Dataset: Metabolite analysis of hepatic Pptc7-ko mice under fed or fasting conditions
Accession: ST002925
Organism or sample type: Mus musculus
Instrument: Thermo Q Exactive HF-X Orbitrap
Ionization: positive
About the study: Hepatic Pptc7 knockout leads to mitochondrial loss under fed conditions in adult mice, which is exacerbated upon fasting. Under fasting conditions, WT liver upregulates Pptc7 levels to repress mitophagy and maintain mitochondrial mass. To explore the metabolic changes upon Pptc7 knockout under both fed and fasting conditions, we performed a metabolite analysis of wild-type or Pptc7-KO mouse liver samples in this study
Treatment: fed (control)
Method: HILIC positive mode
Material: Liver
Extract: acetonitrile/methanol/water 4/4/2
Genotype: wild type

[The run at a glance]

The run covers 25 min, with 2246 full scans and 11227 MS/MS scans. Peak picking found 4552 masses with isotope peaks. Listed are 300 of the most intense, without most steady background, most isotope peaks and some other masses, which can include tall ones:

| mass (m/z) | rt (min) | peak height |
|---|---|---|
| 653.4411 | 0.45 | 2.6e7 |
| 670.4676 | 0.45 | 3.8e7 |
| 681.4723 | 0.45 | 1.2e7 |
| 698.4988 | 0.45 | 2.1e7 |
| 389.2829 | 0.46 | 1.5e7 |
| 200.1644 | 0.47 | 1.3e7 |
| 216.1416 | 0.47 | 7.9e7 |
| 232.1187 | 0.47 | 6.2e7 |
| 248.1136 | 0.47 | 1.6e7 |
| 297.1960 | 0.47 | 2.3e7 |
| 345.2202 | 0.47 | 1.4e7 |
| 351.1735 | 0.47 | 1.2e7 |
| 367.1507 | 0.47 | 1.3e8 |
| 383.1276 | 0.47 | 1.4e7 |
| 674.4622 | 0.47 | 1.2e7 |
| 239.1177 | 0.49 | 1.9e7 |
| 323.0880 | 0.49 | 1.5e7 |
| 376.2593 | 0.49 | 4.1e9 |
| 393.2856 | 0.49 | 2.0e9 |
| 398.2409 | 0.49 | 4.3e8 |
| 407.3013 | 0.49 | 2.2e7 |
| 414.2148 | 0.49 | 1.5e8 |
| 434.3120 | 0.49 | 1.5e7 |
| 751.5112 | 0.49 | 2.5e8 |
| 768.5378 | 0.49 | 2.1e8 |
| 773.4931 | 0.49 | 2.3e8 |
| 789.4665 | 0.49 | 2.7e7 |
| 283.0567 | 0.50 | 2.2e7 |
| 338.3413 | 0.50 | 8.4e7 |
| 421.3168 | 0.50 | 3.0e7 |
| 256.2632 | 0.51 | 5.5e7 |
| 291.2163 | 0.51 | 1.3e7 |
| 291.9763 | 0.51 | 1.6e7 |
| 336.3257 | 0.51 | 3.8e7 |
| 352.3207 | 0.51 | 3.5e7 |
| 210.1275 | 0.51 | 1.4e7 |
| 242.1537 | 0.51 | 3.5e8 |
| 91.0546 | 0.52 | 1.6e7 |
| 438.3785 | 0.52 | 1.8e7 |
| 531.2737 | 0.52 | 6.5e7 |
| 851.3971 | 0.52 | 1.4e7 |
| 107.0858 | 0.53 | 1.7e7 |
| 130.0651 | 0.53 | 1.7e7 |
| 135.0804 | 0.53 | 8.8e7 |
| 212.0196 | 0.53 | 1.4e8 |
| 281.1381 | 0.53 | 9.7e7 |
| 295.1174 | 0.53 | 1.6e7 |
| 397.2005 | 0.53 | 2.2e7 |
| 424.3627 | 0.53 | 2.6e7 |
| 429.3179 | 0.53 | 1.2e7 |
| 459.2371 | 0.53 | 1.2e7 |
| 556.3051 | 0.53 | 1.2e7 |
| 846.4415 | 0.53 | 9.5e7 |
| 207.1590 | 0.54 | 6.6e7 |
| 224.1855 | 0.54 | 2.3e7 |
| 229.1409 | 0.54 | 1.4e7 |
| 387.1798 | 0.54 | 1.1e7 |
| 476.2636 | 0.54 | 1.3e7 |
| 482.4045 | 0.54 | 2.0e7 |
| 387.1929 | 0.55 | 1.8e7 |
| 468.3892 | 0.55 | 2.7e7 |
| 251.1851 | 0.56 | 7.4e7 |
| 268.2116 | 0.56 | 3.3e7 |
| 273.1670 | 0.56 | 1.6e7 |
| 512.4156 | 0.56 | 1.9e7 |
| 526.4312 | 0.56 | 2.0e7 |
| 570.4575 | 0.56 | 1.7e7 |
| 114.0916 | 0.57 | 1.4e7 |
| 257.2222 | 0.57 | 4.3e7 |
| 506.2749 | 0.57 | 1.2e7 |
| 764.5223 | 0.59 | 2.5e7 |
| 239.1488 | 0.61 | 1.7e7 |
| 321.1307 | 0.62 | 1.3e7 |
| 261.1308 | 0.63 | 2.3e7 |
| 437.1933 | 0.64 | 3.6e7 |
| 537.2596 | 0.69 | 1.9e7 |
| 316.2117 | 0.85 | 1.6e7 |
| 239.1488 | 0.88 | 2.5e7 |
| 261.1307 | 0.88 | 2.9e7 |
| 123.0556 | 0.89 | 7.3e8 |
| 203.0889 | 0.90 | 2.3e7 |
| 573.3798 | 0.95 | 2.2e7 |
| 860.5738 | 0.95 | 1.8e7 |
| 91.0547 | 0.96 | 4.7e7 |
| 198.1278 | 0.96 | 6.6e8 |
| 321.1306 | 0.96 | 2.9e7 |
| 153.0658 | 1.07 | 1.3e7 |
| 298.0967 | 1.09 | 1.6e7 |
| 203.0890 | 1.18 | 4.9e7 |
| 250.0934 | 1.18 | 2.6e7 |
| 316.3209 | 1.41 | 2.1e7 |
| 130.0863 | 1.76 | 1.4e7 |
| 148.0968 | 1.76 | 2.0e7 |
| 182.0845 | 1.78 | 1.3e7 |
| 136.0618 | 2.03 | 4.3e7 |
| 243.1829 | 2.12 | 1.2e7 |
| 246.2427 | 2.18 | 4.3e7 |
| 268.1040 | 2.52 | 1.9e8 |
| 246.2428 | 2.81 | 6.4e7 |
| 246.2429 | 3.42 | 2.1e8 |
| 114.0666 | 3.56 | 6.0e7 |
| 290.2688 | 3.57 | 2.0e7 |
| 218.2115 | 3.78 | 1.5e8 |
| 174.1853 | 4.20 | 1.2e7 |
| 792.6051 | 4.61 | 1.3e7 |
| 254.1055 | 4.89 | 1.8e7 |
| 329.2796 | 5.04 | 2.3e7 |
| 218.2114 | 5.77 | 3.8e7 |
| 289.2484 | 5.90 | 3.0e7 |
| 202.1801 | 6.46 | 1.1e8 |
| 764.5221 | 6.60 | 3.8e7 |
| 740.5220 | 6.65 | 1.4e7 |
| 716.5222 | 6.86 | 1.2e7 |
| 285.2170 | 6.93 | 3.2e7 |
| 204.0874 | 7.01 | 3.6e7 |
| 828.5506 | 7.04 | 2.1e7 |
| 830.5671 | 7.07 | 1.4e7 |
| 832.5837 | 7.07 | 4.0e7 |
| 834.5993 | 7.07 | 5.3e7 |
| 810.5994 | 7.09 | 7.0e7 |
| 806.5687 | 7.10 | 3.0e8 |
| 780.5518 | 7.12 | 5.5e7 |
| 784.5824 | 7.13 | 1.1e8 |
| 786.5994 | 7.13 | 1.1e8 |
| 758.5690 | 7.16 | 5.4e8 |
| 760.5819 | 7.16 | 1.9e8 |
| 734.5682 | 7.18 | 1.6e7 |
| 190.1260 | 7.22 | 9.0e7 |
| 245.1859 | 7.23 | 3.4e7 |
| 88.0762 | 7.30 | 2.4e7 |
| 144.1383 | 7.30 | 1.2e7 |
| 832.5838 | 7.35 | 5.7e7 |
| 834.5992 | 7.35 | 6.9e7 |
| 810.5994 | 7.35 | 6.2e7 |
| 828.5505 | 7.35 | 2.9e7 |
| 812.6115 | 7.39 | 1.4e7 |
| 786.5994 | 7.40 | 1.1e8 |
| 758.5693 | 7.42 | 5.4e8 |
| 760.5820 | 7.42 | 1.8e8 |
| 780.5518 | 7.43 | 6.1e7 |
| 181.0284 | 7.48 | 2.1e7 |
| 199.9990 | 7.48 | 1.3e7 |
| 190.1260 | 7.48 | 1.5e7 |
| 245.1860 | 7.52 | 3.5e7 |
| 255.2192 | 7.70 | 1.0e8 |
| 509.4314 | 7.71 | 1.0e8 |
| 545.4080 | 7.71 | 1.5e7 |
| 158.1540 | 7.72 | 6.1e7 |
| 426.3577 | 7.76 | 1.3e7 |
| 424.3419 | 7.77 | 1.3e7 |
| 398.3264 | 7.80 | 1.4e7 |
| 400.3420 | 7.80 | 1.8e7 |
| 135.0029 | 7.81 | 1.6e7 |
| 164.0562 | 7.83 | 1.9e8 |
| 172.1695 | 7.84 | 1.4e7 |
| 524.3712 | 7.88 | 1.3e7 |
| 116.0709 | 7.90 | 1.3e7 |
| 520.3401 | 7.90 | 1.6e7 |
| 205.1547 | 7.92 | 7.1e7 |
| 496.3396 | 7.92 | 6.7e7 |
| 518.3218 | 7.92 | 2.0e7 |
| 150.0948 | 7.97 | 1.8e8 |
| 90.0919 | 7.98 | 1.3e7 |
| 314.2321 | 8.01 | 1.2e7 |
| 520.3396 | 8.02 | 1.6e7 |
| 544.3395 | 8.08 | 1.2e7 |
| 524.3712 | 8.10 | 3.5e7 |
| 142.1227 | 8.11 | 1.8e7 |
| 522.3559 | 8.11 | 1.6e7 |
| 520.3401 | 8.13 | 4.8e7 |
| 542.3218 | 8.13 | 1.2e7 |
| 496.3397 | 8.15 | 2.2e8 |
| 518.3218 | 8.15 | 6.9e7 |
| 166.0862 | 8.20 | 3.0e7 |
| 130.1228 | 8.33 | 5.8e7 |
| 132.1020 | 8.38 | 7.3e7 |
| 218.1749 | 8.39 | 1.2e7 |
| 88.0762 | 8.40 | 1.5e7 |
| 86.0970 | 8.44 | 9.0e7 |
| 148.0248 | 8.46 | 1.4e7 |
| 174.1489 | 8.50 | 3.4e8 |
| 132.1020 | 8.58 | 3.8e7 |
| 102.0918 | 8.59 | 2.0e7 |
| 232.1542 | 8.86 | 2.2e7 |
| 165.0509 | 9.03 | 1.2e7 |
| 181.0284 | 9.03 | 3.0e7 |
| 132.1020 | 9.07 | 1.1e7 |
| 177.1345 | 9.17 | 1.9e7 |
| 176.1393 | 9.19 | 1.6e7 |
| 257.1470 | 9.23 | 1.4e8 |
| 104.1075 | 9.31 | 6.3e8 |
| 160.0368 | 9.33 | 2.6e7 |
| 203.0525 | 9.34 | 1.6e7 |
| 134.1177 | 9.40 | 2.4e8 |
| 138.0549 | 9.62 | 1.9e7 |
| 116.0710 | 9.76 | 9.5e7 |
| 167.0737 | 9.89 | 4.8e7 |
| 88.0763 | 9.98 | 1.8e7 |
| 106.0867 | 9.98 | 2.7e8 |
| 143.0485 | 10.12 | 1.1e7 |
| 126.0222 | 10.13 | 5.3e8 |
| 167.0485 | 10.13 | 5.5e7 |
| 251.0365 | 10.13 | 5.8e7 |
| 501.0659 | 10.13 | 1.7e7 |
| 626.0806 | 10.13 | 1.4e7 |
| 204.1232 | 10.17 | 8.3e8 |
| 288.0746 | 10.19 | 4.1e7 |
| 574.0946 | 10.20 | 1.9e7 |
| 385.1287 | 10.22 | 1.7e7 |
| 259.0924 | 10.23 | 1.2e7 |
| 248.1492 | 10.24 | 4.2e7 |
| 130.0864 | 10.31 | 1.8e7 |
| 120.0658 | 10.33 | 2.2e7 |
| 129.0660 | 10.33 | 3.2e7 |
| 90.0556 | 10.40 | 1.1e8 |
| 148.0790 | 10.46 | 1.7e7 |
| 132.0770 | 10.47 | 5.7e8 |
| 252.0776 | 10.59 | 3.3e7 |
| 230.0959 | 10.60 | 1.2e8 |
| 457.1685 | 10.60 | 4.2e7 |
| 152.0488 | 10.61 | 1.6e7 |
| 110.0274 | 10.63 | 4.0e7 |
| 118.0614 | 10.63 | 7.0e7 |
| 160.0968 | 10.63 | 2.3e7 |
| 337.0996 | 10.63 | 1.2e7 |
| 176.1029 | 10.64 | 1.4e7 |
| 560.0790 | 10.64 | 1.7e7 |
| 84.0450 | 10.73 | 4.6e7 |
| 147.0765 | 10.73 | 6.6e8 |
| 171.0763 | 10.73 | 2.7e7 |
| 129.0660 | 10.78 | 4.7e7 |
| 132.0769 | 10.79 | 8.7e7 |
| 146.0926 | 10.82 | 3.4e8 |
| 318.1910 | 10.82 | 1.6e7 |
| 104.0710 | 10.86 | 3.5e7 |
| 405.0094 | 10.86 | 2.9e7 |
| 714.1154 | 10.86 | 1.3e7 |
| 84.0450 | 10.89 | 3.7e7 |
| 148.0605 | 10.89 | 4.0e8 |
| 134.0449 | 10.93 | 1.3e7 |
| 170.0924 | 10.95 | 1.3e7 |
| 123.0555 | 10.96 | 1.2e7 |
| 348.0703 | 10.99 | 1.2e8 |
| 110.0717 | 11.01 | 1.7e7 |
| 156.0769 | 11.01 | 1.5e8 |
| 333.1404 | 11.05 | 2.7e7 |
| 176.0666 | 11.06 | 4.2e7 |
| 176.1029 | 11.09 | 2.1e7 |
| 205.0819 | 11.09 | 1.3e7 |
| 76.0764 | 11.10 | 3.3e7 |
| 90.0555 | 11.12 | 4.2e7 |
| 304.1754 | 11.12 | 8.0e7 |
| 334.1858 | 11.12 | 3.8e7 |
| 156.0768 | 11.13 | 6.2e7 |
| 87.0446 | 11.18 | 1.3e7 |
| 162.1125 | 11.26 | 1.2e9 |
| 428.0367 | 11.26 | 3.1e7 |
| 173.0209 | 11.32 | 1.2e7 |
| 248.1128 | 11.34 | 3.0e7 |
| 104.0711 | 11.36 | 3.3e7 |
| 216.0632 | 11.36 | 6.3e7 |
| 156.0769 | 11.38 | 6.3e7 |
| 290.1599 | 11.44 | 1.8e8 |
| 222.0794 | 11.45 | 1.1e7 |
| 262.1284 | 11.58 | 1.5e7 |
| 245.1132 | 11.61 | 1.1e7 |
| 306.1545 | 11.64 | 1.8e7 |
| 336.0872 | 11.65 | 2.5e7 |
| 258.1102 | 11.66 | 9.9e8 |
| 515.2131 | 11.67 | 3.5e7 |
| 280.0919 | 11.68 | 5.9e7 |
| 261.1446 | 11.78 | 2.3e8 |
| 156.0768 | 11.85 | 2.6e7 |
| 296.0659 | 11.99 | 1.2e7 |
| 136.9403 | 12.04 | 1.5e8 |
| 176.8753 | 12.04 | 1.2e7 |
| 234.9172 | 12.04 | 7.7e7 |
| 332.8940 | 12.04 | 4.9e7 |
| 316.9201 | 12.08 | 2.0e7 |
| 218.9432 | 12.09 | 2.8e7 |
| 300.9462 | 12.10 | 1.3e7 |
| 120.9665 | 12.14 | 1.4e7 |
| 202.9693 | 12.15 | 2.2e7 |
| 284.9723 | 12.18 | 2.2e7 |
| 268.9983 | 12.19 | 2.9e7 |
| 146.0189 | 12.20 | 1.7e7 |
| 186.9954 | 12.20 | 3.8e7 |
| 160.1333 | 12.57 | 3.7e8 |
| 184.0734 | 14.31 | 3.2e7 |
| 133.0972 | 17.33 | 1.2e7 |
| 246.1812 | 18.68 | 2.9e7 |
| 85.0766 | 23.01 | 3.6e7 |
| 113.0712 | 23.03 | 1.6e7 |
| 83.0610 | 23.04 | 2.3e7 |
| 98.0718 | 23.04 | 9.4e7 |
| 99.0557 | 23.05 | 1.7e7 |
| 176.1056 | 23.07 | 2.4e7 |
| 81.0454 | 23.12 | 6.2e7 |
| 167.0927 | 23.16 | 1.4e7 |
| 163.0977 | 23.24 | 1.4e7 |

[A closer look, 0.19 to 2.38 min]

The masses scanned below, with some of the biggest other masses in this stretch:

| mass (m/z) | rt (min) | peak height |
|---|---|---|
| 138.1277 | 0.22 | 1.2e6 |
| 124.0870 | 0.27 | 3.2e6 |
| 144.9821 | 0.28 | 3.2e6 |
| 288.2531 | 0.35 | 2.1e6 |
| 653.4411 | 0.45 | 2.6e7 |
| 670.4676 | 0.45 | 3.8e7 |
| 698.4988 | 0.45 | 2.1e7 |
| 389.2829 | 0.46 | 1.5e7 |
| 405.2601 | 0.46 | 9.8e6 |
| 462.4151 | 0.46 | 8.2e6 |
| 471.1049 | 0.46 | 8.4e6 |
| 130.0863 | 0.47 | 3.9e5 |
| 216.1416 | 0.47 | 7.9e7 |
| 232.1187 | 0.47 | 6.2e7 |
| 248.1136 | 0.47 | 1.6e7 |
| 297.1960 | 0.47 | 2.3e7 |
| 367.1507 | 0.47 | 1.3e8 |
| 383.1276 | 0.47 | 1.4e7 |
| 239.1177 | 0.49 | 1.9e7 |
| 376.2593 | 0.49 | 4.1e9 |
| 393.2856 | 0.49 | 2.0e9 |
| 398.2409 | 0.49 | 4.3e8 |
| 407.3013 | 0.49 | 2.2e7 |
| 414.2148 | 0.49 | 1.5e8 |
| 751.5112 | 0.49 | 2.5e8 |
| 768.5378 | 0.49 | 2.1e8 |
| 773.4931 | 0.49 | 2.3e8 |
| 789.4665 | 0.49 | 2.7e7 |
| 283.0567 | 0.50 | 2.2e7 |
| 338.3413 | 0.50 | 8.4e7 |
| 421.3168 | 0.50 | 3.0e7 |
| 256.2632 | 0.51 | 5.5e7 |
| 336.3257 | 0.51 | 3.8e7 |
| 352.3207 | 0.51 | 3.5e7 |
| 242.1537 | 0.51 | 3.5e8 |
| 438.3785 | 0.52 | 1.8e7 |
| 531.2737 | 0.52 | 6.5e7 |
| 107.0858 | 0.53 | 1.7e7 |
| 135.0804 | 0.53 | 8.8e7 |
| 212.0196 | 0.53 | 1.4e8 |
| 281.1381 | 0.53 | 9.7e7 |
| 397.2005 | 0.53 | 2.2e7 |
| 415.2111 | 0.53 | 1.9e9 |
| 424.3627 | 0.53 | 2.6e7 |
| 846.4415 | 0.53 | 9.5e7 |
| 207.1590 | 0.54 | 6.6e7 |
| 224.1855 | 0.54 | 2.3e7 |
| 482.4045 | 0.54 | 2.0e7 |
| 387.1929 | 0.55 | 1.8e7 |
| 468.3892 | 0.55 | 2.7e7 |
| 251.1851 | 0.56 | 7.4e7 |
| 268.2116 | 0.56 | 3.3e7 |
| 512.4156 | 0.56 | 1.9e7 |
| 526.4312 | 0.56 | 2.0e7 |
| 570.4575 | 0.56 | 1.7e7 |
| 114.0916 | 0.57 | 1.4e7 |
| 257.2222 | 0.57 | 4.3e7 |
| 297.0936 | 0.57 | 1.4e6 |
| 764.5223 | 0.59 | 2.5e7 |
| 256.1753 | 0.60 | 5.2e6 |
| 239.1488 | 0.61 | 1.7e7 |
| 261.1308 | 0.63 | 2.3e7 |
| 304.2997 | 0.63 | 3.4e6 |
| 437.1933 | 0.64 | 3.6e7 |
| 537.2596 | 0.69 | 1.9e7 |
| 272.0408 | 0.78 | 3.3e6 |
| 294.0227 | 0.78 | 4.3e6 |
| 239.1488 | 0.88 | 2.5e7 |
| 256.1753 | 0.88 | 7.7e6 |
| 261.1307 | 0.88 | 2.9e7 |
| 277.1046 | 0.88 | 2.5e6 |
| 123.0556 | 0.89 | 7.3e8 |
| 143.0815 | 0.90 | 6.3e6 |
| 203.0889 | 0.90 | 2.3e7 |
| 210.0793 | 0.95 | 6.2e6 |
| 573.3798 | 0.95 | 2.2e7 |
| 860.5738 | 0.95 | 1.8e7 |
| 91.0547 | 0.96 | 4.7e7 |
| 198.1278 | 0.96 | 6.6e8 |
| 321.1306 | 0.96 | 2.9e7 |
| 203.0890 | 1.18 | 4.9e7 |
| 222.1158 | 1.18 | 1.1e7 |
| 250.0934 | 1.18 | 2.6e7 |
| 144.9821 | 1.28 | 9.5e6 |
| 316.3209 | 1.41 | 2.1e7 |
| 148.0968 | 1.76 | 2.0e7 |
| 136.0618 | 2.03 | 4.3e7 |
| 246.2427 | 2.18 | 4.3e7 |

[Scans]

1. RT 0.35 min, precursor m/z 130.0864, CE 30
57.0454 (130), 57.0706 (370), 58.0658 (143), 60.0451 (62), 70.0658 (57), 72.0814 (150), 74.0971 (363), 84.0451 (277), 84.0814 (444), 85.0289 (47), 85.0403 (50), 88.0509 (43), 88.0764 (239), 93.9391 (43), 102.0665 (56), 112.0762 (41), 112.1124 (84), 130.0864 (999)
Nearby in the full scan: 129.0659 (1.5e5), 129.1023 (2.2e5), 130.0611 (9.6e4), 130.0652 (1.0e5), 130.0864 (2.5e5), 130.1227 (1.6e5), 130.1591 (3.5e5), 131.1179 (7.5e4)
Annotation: Likely formula C6H11NO2 ([M+H]+, ion C6H12NO2+). Estimated probability 0.90.
Structure candidates for C6H11NO2 [M+H]+, most likely first: 6% N-(2-methylpropyl)-2-oxoacetamide, CC(C)CNC(=O)C=O; 5% Pipecolic acid, O=C(O)C1CCCCN1; 89% something else
Peaks: 57.0706 = C4H9+ (C2H3NO2 lost); 58.0658 = C3H8N+ (C3H4O2 lost); 60.0451 = C2H6NO+ (C4H6O lost); 70.0658 = C4H8N+ (C2H4O2 lost); 72.0814 = C4H10N+ (C2H2O2 lost); 74.0971 = C4H12N+ (C2O2 lost); 84.0451 = C4H6NO+ (C2H6O lost); 84.0814 = C5H10N+ (CH2O2 lost); 85.0289 = C4H5O2+ (C2H7N lost); 88.0764 = C4H10NO+ (C2H2O lost); 112.0762 = C6H10NO+ (H2O lost); 130.0864 = C6H12NO2+ (precursor)

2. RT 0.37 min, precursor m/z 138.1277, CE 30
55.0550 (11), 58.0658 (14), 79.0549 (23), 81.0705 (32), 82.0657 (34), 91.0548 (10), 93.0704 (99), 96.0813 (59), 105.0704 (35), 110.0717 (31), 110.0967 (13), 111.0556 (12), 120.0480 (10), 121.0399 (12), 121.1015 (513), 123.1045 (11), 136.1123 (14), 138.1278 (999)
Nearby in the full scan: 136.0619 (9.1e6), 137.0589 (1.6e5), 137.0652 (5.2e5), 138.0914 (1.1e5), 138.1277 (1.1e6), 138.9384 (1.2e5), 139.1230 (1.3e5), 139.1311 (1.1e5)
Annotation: Composition C9H16N+; not identified further. Estimated probability 1.00.
Peaks: 79.0549 = C6H7+ (C3H9N lost); 81.0705 = C6H9+ (C3H7N lost); 82.0657 = C5H8N+ (C4H8 lost); 93.0704 = C7H9+ (C2H7N lost); 96.0813 = C6H10N+ (C3H6 lost); 121.1015 = C9H13+ (NH3 lost); 138.1278 = C9H16N+ (precursor)

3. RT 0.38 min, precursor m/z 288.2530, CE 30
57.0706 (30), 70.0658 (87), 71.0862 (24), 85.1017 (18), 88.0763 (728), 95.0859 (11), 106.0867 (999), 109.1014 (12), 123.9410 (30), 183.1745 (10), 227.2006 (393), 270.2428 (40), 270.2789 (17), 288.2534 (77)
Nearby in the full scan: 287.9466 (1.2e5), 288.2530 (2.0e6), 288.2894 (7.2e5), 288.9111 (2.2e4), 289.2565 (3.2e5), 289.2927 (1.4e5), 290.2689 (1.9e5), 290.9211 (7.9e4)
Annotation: Level 2: Lauryl diethanolamide | C16H33NO3 | [M+H]+ | CCCCCCCCCCCC(=O)N(CCO)CCO The spectrum does not place double bonds or branches.
Peaks: 70.0658 = C4H8N+; 71.0862 = C5H11+; 85.1017 = C6H13+; 88.0763 = C4H10NO+; 95.0859 = C7H11+; 106.0867 = C4H12NO2+ (C12H22O lost); 109.1014 = C8H13+; 227.2006 = C14H27O2+ (C2H7NO lost); 270.2428 = C16H32NO2+ (H2O lost); 288.2534 = C16H34NO3+ (precursor)

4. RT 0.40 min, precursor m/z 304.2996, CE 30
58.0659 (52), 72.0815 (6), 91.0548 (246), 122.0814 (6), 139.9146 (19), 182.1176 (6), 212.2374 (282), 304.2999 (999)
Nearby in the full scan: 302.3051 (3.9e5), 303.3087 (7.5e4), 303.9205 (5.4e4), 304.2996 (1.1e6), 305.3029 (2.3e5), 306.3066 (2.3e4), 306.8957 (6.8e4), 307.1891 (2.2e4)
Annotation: Benzododecinium, CCCCCCCCCCCC[N+](C)(C)Cc1ccccc1 or a close isomer (C21H38N, [M]+). Estimated probability 0.94. Likely class: Benzene and substituted derivatives.
Structure candidates for C21H38N [M]+, most likely first: 48% Benzododecinium, CCCCCCCCCCCC[N+](C)(C)Cc1ccccc1; 52% something else
Peaks: 58.0659 = C3H8N+; 91.0548 = C7H7+; 212.2374 = C14H30N+ (C7H8 lost); 304.2999 = C21H38N+ (precursor)

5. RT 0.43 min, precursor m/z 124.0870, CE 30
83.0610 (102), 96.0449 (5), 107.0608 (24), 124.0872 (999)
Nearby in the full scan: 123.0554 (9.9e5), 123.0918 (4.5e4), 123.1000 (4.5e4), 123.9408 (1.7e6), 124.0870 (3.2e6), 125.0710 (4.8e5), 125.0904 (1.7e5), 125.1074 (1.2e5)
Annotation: Composition C6H10N3+; not identified further. Estimated probability 1.00.
Peaks: 83.0610 = C4H7N2+ (C2H3N lost); 107.0608 = C6H7N2+ (NH3 lost); 124.0872 = C6H10N3+ (precursor)

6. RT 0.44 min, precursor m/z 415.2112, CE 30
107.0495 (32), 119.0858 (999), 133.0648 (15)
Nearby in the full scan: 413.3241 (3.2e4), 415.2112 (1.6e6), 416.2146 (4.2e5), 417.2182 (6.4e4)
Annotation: Composition C24H31O6+; not identified further. Estimated probability 1.00.
Peaks: 119.0858 = C9H11+

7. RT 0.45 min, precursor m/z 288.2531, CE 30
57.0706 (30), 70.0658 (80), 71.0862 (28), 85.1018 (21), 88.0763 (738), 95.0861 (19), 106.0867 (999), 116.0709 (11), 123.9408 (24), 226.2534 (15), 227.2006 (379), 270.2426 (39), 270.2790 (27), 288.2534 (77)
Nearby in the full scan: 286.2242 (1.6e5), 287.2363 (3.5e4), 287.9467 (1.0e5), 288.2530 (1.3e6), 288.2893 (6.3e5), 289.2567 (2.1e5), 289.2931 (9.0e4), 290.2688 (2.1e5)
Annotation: Putatively Lauryl diethanolamide (C16H33NO3, [M+H]+): CCCCCCCCCCCC(=O)N(CCO)CCO Branching and double-bond position are not determined by this spectrum.
Peaks: 70.0658 = C4H8N+; 71.0862 = C5H11+; 85.1018 = C6H13+; 88.0763 = C4H10NO+; 95.0861 = C7H11+; 106.0867 = C4H12NO2+ (C12H22O lost); 227.2006 = C14H27O2+ (C2H7NO lost); 270.2426 = C16H32NO2+ (H2O lost); 288.2534 = C16H34NO3+ (precursor)

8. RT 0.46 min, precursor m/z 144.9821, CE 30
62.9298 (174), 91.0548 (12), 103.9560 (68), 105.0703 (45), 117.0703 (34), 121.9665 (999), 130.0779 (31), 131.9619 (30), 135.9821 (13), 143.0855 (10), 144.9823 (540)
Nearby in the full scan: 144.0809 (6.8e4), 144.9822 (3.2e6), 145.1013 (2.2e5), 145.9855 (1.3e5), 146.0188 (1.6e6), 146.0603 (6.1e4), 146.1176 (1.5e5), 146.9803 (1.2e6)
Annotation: Likely inorganic or metal-containing ion. This scan alone may not settle the call. Estimated probability 0.78.

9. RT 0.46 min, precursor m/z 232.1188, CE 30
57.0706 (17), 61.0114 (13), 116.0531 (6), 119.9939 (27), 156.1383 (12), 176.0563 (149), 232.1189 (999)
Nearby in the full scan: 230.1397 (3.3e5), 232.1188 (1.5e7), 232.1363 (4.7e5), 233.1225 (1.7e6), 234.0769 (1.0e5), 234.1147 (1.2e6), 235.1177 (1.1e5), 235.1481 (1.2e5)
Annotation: Ion formula probably C11H22NS2+. Estimated probability 0.82.
Structure candidates for C11H21NS2 [M+H]+, most likely first: 12% N,N-dibutyl-1,3-dithiol-4-amine, CCCCN(CCCC)C1=CSCS1; 12% 3-octyl-1,3-thiazolidine-2-thione, CCCCCCCCN1CCSC1=S; 76% something else
Peaks: 57.0706 = C4H9+ (C7H13NS2 lost); 61.0114 = C2H5S+ (C9H17NS lost); 116.0531 = C5H10NS+ (C6H12S lost); 119.9939 = C3H6NS2+ (C8H16 lost); 176.0563 = C7H14NS2+ (C4H8 lost); 232.1189 = C11H22NS2+ (precursor)

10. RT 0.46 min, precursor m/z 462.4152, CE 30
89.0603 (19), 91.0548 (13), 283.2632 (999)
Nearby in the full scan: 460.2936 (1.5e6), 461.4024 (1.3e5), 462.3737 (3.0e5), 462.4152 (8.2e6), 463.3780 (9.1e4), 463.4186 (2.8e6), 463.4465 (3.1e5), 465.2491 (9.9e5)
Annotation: Ion formula probably C26H56NO5+. Some main peaks are unassigned, so the spectrum may be mixed.

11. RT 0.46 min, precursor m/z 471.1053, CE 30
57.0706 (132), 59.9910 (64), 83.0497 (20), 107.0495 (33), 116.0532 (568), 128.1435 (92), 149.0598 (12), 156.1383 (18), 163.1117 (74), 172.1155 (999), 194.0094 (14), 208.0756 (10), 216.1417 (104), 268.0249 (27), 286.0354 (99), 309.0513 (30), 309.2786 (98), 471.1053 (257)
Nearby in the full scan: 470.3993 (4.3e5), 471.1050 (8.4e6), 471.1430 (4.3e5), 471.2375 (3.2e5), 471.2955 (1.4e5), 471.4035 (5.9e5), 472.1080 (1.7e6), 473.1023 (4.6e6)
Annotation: Likely aluminium adduct ion: AlC17H25O12Na+. Estimated probability 0.61.

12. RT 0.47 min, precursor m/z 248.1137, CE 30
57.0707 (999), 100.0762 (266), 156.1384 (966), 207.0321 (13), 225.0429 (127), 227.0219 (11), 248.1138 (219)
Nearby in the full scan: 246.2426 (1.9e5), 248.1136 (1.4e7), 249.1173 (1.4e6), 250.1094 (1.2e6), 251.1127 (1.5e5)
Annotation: Fragments with one fitting formula: 100.0762 C5H10NO+.

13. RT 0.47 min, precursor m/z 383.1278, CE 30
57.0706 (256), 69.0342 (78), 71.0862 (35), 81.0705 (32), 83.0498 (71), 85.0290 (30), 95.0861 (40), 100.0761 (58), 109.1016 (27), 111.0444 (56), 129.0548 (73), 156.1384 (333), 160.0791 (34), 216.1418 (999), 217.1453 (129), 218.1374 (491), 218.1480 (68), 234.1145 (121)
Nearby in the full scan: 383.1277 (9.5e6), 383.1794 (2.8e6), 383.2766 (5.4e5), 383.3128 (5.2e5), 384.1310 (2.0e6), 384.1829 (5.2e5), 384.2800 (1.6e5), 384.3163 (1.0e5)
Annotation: Fragments with one fitting formula: 156.1384 C9H18NO+, 129.0548 C6H9O3+, 111.0444 C6H7O2+, 100.0761 C5H10NO+, 83.0498 C5H7O+, 69.0342 C4H5O+.

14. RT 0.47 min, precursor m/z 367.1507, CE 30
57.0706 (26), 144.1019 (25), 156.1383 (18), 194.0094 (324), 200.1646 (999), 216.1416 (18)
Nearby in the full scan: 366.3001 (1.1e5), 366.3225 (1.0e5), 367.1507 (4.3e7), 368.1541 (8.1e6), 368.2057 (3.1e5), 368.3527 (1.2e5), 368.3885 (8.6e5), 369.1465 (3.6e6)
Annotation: Ion formula probably C18H27N2O2S2+. Estimated probability 0.59.
Structure candidates for C18H26N2O2S2 [M+H]+, most likely first: 6% CC(C)CN(CC(C)C)C(=O)OCCSc1nc2ccccc2s1 (in silico); 4% CCCCN(CCCC)C(=O)OCCSc1nc2ccccc2s1 (in silico); 90% something else
Peaks: 194.0094 = C9H8NS2+ (C9H19NO2 lost); 200.1646 = C11H22NO2+ (C7H5NS2 lost)

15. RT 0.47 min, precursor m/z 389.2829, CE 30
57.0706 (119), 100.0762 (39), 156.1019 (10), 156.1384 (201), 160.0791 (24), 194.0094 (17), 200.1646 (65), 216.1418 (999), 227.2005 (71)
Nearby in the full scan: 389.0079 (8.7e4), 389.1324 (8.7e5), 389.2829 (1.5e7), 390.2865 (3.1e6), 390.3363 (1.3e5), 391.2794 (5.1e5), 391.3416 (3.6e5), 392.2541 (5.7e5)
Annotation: Tentative formulas, best first: C20H41N2O3S+ 0.69. The first would be C20H40N2O3S as [M+H]+. Assuming C20H41N2O3S+: assigned product ions: 227.2005 C14H27O2+, 216.1418 C11H22NOS+, 200.1646 C11H22NO2+, 156.1384 C9H18NO+, 57.0706 C4H9+.

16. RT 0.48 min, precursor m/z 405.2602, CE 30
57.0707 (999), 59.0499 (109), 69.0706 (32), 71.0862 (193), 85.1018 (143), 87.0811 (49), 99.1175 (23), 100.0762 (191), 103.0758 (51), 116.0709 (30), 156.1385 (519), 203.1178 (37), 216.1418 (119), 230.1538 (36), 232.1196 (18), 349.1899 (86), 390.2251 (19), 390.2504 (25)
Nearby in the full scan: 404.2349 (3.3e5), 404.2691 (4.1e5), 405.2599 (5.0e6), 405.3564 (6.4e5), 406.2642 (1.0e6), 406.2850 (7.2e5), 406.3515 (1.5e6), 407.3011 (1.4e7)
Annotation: Fragments with one fitting formula: 156.1385 C9H18NO+, 103.0758 C5H11O2+, 100.0762 C5H10NO+, 85.1018 C6H13+, 71.0862 C5H11+.

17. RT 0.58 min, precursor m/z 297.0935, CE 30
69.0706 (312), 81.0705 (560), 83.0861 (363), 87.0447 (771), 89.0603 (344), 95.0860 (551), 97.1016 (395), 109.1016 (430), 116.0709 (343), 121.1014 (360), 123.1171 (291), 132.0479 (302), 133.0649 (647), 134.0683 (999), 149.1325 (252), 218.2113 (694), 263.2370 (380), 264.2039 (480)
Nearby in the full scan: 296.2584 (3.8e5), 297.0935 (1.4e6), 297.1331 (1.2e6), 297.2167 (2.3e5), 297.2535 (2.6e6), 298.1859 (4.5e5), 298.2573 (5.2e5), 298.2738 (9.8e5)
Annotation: Fragments with one fitting formula: 109.1016 C8H13+, 97.1016 C7H13+, 95.0860 C7H11+, 89.0603 C4H9O2+, 87.0447 C4H7O2+, 83.0861 C6H11+, 81.0705 C6H9+. The spectrum may be mixed.

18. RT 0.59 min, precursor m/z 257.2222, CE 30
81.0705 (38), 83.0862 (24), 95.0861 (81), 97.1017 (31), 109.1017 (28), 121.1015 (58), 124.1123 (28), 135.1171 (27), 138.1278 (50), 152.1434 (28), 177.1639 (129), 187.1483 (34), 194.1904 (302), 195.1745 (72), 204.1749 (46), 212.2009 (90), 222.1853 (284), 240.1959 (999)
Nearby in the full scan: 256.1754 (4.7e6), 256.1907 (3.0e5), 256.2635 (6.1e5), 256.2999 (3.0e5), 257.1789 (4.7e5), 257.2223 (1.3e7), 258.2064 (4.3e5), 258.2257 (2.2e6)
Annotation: Likely formula C14H28N2O2 ([M+H]+, ion C14H29N2O2+). Estimated probability 0.79. Likely class: Fatty Acyls.
Structure candidates, most likely first: 44% tetradecanediamide, NC(=O)CCCCCCCCCCCCC(N)=O as [M+H]+; 7% 13-cyanotridecanoic acid, N#CCCCCCCCCCCCCC(=O)O as [M+NH4]+; 49% something else
Peaks: 95.0861 = C7H11+ (C7H18N2O2 lost); 121.1015 = C9H13+; 138.1278 = C9H16N+ (C5H13NO2 lost); 177.1639 = C13H21+; 194.1904 = C13H24N+ (CH5NO2 lost); 195.1745 = C13H23O+ (CH6N2O lost); 204.1749 = C14H22N+ (2 H2O + NH3 lost); 212.2009 = C13H26NO+ (CH3NO lost); 222.1853 = C14H24NO+ (H2O + NH3 lost); 240.1959 = C14H26NO2+ (NH3 lost)

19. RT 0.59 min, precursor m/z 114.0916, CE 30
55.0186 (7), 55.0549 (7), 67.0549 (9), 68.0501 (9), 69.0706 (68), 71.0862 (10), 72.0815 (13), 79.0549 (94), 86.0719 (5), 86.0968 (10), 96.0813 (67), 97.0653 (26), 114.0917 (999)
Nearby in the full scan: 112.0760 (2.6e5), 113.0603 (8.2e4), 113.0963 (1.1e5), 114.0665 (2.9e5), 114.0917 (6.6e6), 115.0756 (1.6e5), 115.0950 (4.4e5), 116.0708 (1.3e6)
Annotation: Composition C6H12NO+; not identified further. Estimated probability 1.00.
Peaks: 55.0186 = C3H3O+ (C3H9N lost); 55.0549 = C4H7+ (C2H5NO lost); 67.0549 = C5H7+ (CH5NO lost); 68.0501 = C4H6N+ (C2H6O lost); 69.0706 = C5H9+ (CH3NO lost); 71.0862 = C5H11+ (HNCO lost); 72.0815 = C4H10N+ (C2H2O lost); 79.0549 = C6H7+ (H2O + NH3 lost); 86.0968 = C5H12N+ (CO lost); 96.0813 = C6H10N+ (H2O lost); 97.0653 = C6H9O+ (NH3 lost); 114.0917 = C6H12NO+ (precursor)

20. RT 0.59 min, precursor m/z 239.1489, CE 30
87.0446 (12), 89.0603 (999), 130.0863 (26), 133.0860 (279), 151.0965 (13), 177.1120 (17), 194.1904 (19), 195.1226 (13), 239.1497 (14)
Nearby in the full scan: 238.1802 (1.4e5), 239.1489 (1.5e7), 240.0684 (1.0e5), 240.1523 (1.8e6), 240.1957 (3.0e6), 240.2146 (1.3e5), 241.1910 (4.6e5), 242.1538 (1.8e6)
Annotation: Composition C10H23O6+; not identified further. May be an in-source fragment. Estimated probability 1.00.
Peaks: 89.0603 = C4H9O2+ (C6H14O4 lost); 133.0860 = C6H13O3+ (C4H10O3 lost); 239.1497 = C10H23O6+ (precursor)

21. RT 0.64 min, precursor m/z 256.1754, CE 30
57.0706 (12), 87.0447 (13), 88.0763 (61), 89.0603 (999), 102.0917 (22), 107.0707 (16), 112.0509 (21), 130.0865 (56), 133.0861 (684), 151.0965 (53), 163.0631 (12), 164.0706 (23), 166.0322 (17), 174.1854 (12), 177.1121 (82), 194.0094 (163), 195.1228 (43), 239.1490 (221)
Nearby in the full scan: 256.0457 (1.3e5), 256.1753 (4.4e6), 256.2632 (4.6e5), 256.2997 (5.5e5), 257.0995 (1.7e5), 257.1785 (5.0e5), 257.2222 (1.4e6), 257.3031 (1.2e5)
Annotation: Appears at about the same time as scan 20, and the two masses fit one molecule, C10H22O6, as [M+H]+ there and [M+NH4]+ here. Likely pentaethylene glycol, OCCOCCOCCOCCOCCO (C10H22O6, [M+NH4]+). Estimated probability 0.89. Likely class: Organooxygen compounds.
Structure candidates for C10H22O6 [M+NH4]+, most likely first: 89% pentaethylene glycol, OCCOCCOCCOCCOCCO; 11% something else
Peaks: 89.0603 = C4H9O2+ (piece *CCOCCO); 133.0861 = C6H13O3+ (piece *CCOCCOCCO); 151.0965 = C6H15O4+ (piece *OCCOCCOCCO); 177.1121 = C8H17O4+ (piece *CCOCCOCCOCCO); 195.1228 = C8H19O5+ (piece *OCCOCCOCCOCCO); 239.1490 = C10H23O6+ (NH3 lost)

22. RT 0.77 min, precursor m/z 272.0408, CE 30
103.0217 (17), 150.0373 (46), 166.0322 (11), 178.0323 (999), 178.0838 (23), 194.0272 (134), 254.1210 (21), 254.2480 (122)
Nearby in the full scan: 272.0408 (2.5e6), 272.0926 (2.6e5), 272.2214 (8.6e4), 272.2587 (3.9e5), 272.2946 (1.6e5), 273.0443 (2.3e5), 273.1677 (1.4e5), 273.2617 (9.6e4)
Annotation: Best formula C11H13NO3S2 as [M+H]+; not identified further.
Peaks: 150.0373 = C8H8NS+ (C3H6O3S lost); 178.0323 = C9H8NOS+ (C2H6O2S lost); 194.0272 = C9H8NO2S+ (C2H6OS lost)

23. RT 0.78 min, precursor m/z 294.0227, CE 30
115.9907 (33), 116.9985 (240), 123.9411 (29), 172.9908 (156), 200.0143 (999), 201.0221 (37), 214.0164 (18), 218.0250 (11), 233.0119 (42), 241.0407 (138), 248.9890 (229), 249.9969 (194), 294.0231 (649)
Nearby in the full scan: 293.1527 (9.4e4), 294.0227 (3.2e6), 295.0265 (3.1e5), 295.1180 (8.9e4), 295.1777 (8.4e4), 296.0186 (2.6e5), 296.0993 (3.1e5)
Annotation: Comes out with scan 22, and the two masses fit one molecule, C11H13NO3S2, as [M+H]+ there and [M+Na]+ here. From this scan alone: Tentative formulas, best first: C11H13NNaO3S2+ 0.25.

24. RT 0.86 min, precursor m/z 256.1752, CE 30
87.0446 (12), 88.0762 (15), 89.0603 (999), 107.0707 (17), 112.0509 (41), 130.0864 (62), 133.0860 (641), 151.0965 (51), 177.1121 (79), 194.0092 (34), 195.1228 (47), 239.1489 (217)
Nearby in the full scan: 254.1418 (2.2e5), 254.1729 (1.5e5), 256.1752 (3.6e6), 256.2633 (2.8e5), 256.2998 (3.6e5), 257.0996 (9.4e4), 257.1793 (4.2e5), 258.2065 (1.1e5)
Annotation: Best structure, with high confidence: pentaethylene glycol, OCCOCCOCCOCCOCCO (C10H22O6, [M+NH4]+). Estimated probability 0.91.
Structure candidates for C10H22O6 [M+NH4]+, most likely first: 91% pentaethylene glycol, OCCOCCOCCOCCOCCO; 9% something else
Peaks: 89.0603 = C4H9O2+ (piece *CCOCCO); 133.0860 = C6H13O3+ (piece *CCOCCOCCO); 151.0965 = C6H15O4+ (piece *OCCOCCOCCO); 177.1121 = C8H17O4+ (piece *CCOCCOCCOCCO); 195.1228 = C8H19O5+ (piece *OCCOCCOCCOCCO); 239.1489 = C10H23O6+ (NH3 lost)

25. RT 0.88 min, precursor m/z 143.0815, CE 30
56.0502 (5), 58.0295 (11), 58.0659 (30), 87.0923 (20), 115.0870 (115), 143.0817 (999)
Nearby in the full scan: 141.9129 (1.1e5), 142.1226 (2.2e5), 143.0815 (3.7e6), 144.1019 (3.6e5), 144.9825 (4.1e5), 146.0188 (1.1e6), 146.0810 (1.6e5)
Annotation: Likely formula C6H10N2O2 ([M+H]+, ion C6H11N2O2+). Estimated probability 0.98.
Peaks: 56.0502 = C3H6N+ (C3H5NO2 lost); 58.0295 = C2H4NO+ (C4H7NO lost); 58.0659 = C3H8N+ (C3H3NO2 lost); 87.0923 = C4H11N2+ (C2O2 lost); 115.0870 = C5H11N2O+ (CO lost); 143.0817 = C6H11N2O2+ (precursor)

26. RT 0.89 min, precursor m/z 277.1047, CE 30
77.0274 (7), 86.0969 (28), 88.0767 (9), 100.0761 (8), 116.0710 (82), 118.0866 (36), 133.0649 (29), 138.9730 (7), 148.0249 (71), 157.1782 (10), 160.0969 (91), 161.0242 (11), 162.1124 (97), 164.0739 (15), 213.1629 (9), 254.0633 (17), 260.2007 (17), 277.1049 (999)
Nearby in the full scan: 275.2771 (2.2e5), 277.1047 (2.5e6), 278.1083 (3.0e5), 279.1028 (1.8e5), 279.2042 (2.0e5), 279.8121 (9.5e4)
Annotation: Elutes with scan 24, and the two masses fit one molecule, C10H22O6, as [M+NH4]+ there and [M+K]+ here. Without that clue: Fragments with one fitting formula: 162.1124 C7H16NO3+, 160.0969 C7H14NO3+, 118.0866 C5H12NO2+, 116.0710 C5H10NO2+, 100.0761 C5H10NO+, 86.0969 C5H12N+.

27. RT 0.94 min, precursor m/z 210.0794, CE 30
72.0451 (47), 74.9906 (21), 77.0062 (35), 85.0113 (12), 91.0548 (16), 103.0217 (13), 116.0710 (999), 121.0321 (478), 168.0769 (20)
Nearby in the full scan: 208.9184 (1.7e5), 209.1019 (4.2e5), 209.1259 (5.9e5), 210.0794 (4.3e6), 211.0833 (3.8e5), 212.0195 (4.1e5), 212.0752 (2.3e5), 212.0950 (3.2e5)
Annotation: Likely formula C7H15NO4S ([M+H]+, ion C7H16NO4S+). Estimated probability 0.95.
Peaks: 72.0451 = C3H6NO+ (C4H10O3S lost); 116.0710 = C5H10NO2+ (C2H6O2S lost); 121.0321 = C4H9O2S+ (C3H7NO2 lost)

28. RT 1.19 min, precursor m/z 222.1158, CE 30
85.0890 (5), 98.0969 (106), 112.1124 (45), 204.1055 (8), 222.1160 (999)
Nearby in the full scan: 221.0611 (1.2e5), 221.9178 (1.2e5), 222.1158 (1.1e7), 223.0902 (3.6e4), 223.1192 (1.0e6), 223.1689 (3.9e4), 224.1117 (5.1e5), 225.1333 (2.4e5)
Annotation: Likely formula C9H19NO3S ([M+H]+, ion C9H20NO3S+). Estimated probability 0.92.
Structure candidates for C9H19NO3S [M+H]+, most likely first: 14% C[N+]1(CCCS(=O)(=O)[O-])CCCCC1; 14% 2-(2-piperidin-1-ylethylsulfonyl)ethanol, O=S(=O)(CCO)CCN1CCCCC1; 72% something else
Peaks: 98.0969 = C6H12N+ (C3H8O3S lost); 112.1124 = C7H14N+ (C2H6O3S lost); 204.1055 = C9H18NO2S+ (H2O lost); 222.1160 = C9H20NO3S+ (precursor)

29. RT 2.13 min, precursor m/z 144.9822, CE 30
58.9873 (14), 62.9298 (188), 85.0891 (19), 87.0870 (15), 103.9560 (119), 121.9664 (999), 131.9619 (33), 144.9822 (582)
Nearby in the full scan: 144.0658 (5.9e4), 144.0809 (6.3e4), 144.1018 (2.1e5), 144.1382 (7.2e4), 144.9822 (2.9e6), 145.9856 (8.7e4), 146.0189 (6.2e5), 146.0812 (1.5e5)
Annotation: Likely inorganic or metal-containing ion. Estimated probability 0.80.

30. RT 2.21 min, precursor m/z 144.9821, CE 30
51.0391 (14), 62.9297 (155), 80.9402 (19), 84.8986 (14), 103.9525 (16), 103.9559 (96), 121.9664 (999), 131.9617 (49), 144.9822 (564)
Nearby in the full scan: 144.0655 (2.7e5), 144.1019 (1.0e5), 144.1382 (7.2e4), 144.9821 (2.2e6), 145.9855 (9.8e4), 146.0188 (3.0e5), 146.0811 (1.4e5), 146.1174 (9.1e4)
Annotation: Likely inorganic or metal-containing ion. Estimated probability 0.80.

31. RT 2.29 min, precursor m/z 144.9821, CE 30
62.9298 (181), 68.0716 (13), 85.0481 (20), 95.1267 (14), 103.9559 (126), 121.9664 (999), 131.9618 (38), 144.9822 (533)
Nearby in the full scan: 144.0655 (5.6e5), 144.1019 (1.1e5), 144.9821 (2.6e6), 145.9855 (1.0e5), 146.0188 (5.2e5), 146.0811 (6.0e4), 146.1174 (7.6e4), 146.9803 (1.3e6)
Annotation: Likely inorganic or metal-containing ion. Estimated probability 0.80.

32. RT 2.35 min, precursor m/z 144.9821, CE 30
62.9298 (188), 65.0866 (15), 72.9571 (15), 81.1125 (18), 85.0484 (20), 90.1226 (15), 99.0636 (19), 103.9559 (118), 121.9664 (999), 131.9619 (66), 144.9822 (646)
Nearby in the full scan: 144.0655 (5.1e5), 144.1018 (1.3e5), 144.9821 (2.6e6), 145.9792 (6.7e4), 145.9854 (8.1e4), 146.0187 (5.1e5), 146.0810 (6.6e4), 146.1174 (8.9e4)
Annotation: Likely inorganic or metal-containing ion. Estimated probability 0.80.

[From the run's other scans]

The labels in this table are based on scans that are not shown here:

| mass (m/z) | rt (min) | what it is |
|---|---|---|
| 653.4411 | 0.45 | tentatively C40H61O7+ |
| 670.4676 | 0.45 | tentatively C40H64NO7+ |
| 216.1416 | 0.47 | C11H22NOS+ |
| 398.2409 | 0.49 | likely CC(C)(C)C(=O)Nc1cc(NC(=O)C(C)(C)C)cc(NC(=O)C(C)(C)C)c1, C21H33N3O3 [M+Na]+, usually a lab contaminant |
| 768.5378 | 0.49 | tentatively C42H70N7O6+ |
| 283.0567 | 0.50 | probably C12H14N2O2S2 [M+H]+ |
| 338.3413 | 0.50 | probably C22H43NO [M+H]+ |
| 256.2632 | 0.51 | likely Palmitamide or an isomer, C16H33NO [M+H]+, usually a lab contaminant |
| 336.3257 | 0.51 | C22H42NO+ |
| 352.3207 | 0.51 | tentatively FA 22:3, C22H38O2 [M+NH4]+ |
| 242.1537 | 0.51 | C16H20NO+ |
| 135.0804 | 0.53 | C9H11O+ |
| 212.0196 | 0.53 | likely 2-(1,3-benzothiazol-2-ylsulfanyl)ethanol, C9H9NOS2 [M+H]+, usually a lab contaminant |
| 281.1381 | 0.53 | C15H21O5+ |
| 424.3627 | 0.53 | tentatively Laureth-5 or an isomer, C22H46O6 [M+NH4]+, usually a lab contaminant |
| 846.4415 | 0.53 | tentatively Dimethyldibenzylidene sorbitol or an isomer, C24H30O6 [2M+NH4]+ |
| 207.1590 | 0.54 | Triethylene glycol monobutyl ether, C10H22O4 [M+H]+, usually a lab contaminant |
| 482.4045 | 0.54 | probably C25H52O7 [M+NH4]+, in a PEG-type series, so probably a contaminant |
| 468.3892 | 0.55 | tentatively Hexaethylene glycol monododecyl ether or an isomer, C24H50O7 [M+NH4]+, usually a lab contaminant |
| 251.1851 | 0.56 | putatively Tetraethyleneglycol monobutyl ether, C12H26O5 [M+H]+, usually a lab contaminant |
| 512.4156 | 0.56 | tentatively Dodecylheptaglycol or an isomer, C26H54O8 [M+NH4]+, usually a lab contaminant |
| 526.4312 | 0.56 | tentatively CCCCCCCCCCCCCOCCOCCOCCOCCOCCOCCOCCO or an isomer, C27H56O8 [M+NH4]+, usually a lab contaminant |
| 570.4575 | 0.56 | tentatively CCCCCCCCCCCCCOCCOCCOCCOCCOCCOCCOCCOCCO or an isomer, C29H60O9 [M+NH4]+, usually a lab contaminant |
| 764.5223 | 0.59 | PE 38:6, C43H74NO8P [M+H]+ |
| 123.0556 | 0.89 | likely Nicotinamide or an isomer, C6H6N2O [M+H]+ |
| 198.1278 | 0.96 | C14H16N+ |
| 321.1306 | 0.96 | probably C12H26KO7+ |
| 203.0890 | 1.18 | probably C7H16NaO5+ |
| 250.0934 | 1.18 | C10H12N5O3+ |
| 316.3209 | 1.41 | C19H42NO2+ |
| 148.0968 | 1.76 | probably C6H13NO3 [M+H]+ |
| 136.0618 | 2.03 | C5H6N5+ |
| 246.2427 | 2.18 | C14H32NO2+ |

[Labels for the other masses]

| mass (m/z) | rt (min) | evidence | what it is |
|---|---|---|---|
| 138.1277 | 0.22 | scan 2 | C9H16N+ |
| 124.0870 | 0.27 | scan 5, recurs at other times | C6H10N3+ (perhaps background, or a peak's tail) |
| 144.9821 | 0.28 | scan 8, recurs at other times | probably an inorganic or metal-containing ion (perhaps background, or a peak's tail) |
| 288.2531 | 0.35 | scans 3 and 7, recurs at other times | putatively Lauryl diethanolamide or an isomer, C16H33NO3 [M+H]+, usually a lab contaminant (perhaps background, or a peak's tail) |
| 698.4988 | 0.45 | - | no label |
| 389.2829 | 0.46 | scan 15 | no label |
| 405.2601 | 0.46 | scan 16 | no label |
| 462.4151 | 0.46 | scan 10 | tentatively C26H56NO5+ (the spectrum may be mixed) |
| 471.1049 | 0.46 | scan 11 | probably an aluminium adduct ion |
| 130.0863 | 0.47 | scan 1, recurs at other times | probably C6H11NO2 [M+H]+ (perhaps background, or a peak's tail) |
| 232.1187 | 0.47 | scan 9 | tentatively C11H22NS2+ |
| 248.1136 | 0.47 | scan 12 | no label |
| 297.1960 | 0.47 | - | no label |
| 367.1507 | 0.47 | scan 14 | tentatively C18H27N2O2S2+ |
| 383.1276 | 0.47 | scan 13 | no label |
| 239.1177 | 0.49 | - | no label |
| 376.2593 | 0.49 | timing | probably [M+H]+ of the molecule that gives 398.2409 (C21H33N3O3), usually a lab contaminant |
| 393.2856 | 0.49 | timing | probably [M+NH4]+ of the molecule that gives 398.2409 (C21H33N3O3), usually a lab contaminant |
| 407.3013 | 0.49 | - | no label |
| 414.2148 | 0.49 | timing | probably [M+K]+ of the molecule that gives 398.2409 (C21H33N3O3), usually a lab contaminant |
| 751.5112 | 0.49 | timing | probably [2M+H]+ of the molecule that gives 398.2409 (C21H33N3O3), usually a lab contaminant |
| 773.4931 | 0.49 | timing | probably [2M+Na]+ of the molecule that gives 398.2409 (C21H33N3O3), usually a lab contaminant |
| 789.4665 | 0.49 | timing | probably [2M+K]+ of the molecule that gives 398.2409 (C21H33N3O3), usually a lab contaminant |
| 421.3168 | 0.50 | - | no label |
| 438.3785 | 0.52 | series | probably a PEG-type polymer or detergent, one of a series 44.026 Da apart in neutral mass |
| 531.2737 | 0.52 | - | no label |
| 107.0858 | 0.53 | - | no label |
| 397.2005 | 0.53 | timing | probably [M+H-H2O]+ of the molecule that gives 846.4415 (tentatively Dimethyldibenzylidene sorbitol or an isomer) |
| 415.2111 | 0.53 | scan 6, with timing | probably [M+H]+ of the molecule that gives 846.4415 (tentatively Dimethyldibenzylidene sorbitol or an isomer) |
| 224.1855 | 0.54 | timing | probably [M+NH4]+ of the molecule that gives 207.1590 (Triethylene glycol monobutyl ether), usually a lab contaminant |
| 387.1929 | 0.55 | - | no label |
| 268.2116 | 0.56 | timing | probably [M+NH4]+ of the molecule that gives 251.1851 (putatively Tetraethyleneglycol monobutyl ether), usually a lab contaminant |
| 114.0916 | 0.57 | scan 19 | C6H12NO+ |
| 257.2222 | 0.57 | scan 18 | probably C14H28N2O2 [M+H]+ |
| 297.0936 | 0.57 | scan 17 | no label |
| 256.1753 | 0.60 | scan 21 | likely pentaethylene glycol, C10H22O6 [M+NH4]+, usually a lab contaminant |
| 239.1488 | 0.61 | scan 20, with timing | probably [M+H]+ of the molecule that gives 256.1753 (likely pentaethylene glycol), usually a lab contaminant |
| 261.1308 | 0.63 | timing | probably [M+Na]+ of the molecule that gives 256.1753 (likely pentaethylene glycol), usually a lab contaminant |
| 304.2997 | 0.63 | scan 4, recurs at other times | Benzododecinium or an isomer, C21H38N [M]+, usually a lab contaminant (perhaps background, or a peak's tail) |
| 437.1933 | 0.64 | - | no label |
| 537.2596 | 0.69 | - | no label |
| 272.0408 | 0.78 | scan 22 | probably C11H13NO3S2 [M+H]+ |
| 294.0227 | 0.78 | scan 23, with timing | probably [M+Na]+ of the molecule that gives 272.0408 (C11H13NO3S2) |
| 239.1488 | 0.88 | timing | probably [M+H]+ of the molecule that gives 256.1753 (pentaethylene glycol), usually a lab contaminant |
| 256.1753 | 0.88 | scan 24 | pentaethylene glycol, C10H22O6 [M+NH4]+, usually a lab contaminant |
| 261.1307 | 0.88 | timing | probably [M+Na]+ of the molecule that gives 256.1753 (pentaethylene glycol), usually a lab contaminant |
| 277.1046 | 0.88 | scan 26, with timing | probably [M+K]+ of the molecule that gives 256.1753 (pentaethylene glycol), usually a lab contaminant |
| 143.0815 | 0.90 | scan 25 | probably C6H10N2O2 [M+H]+ |
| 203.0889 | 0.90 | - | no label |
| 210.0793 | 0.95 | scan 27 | probably C7H15NO4S [M+H]+ |
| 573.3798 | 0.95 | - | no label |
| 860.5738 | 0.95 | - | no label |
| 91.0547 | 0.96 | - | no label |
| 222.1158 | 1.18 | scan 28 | probably C9H19NO3S [M+H]+ |
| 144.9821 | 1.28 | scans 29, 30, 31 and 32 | probably an inorganic or metal-containing ion |

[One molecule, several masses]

- At 0.49 min, 7 masses probably come from one molecule, likely CC(C)(C)C(=O)Nc1cc(NC(=O)C(C)(C)C)cc(NC(=O)C(C)(C)C)c1 (C21H33N3O3), usually a lab contaminant: 398.2409 [M+Na]+, 376.2593 [M+H]+, 393.2856 [M+NH4]+, 414.2148 [M+K]+, 751.5112 [2M+H]+, 773.4931 [2M+Na]+ and 789.4665 [2M+K]+.
- At 0.53 min, 3 masses probably come from one molecule, tentatively Dimethyldibenzylidene sorbitol or an isomer (C24H30O6): 846.4415 [2M+NH4]+, 415.2111 [M+H]+ and 397.2005 [M+H-H2O]+.
- At 0.54 min, 2 masses probably come from one molecule, Triethylene glycol monobutyl ether (C10H22O4), usually a lab contaminant: 207.1590 [M+H]+ and 224.1855 [M+NH4]+.
- At 0.56 min, 2 masses probably come from one molecule, putatively Tetraethyleneglycol monobutyl ether (C12H26O5), usually a lab contaminant: 251.1851 [M+H]+ and 268.2116 [M+NH4]+.
- At 0.60 min, 3 masses probably come from one molecule, likely pentaethylene glycol (C10H22O6), usually a lab contaminant: 256.1753 [M+NH4]+, 239.1488 [M+H]+ and 261.1308 [M+Na]+.
- At 0.78 min, 2 masses probably come from one molecule, C11H13NO3S2: 272.0408 [M+H]+ and 294.0227 [M+Na]+.
- At 0.88 min, 4 masses probably come from one molecule, pentaethylene glycol (C10H22O6), usually a lab contaminant: 256.1753 [M+NH4]+, 239.1488 [M+H]+, 261.1307 [M+Na]+ and 277.1046 [M+K]+.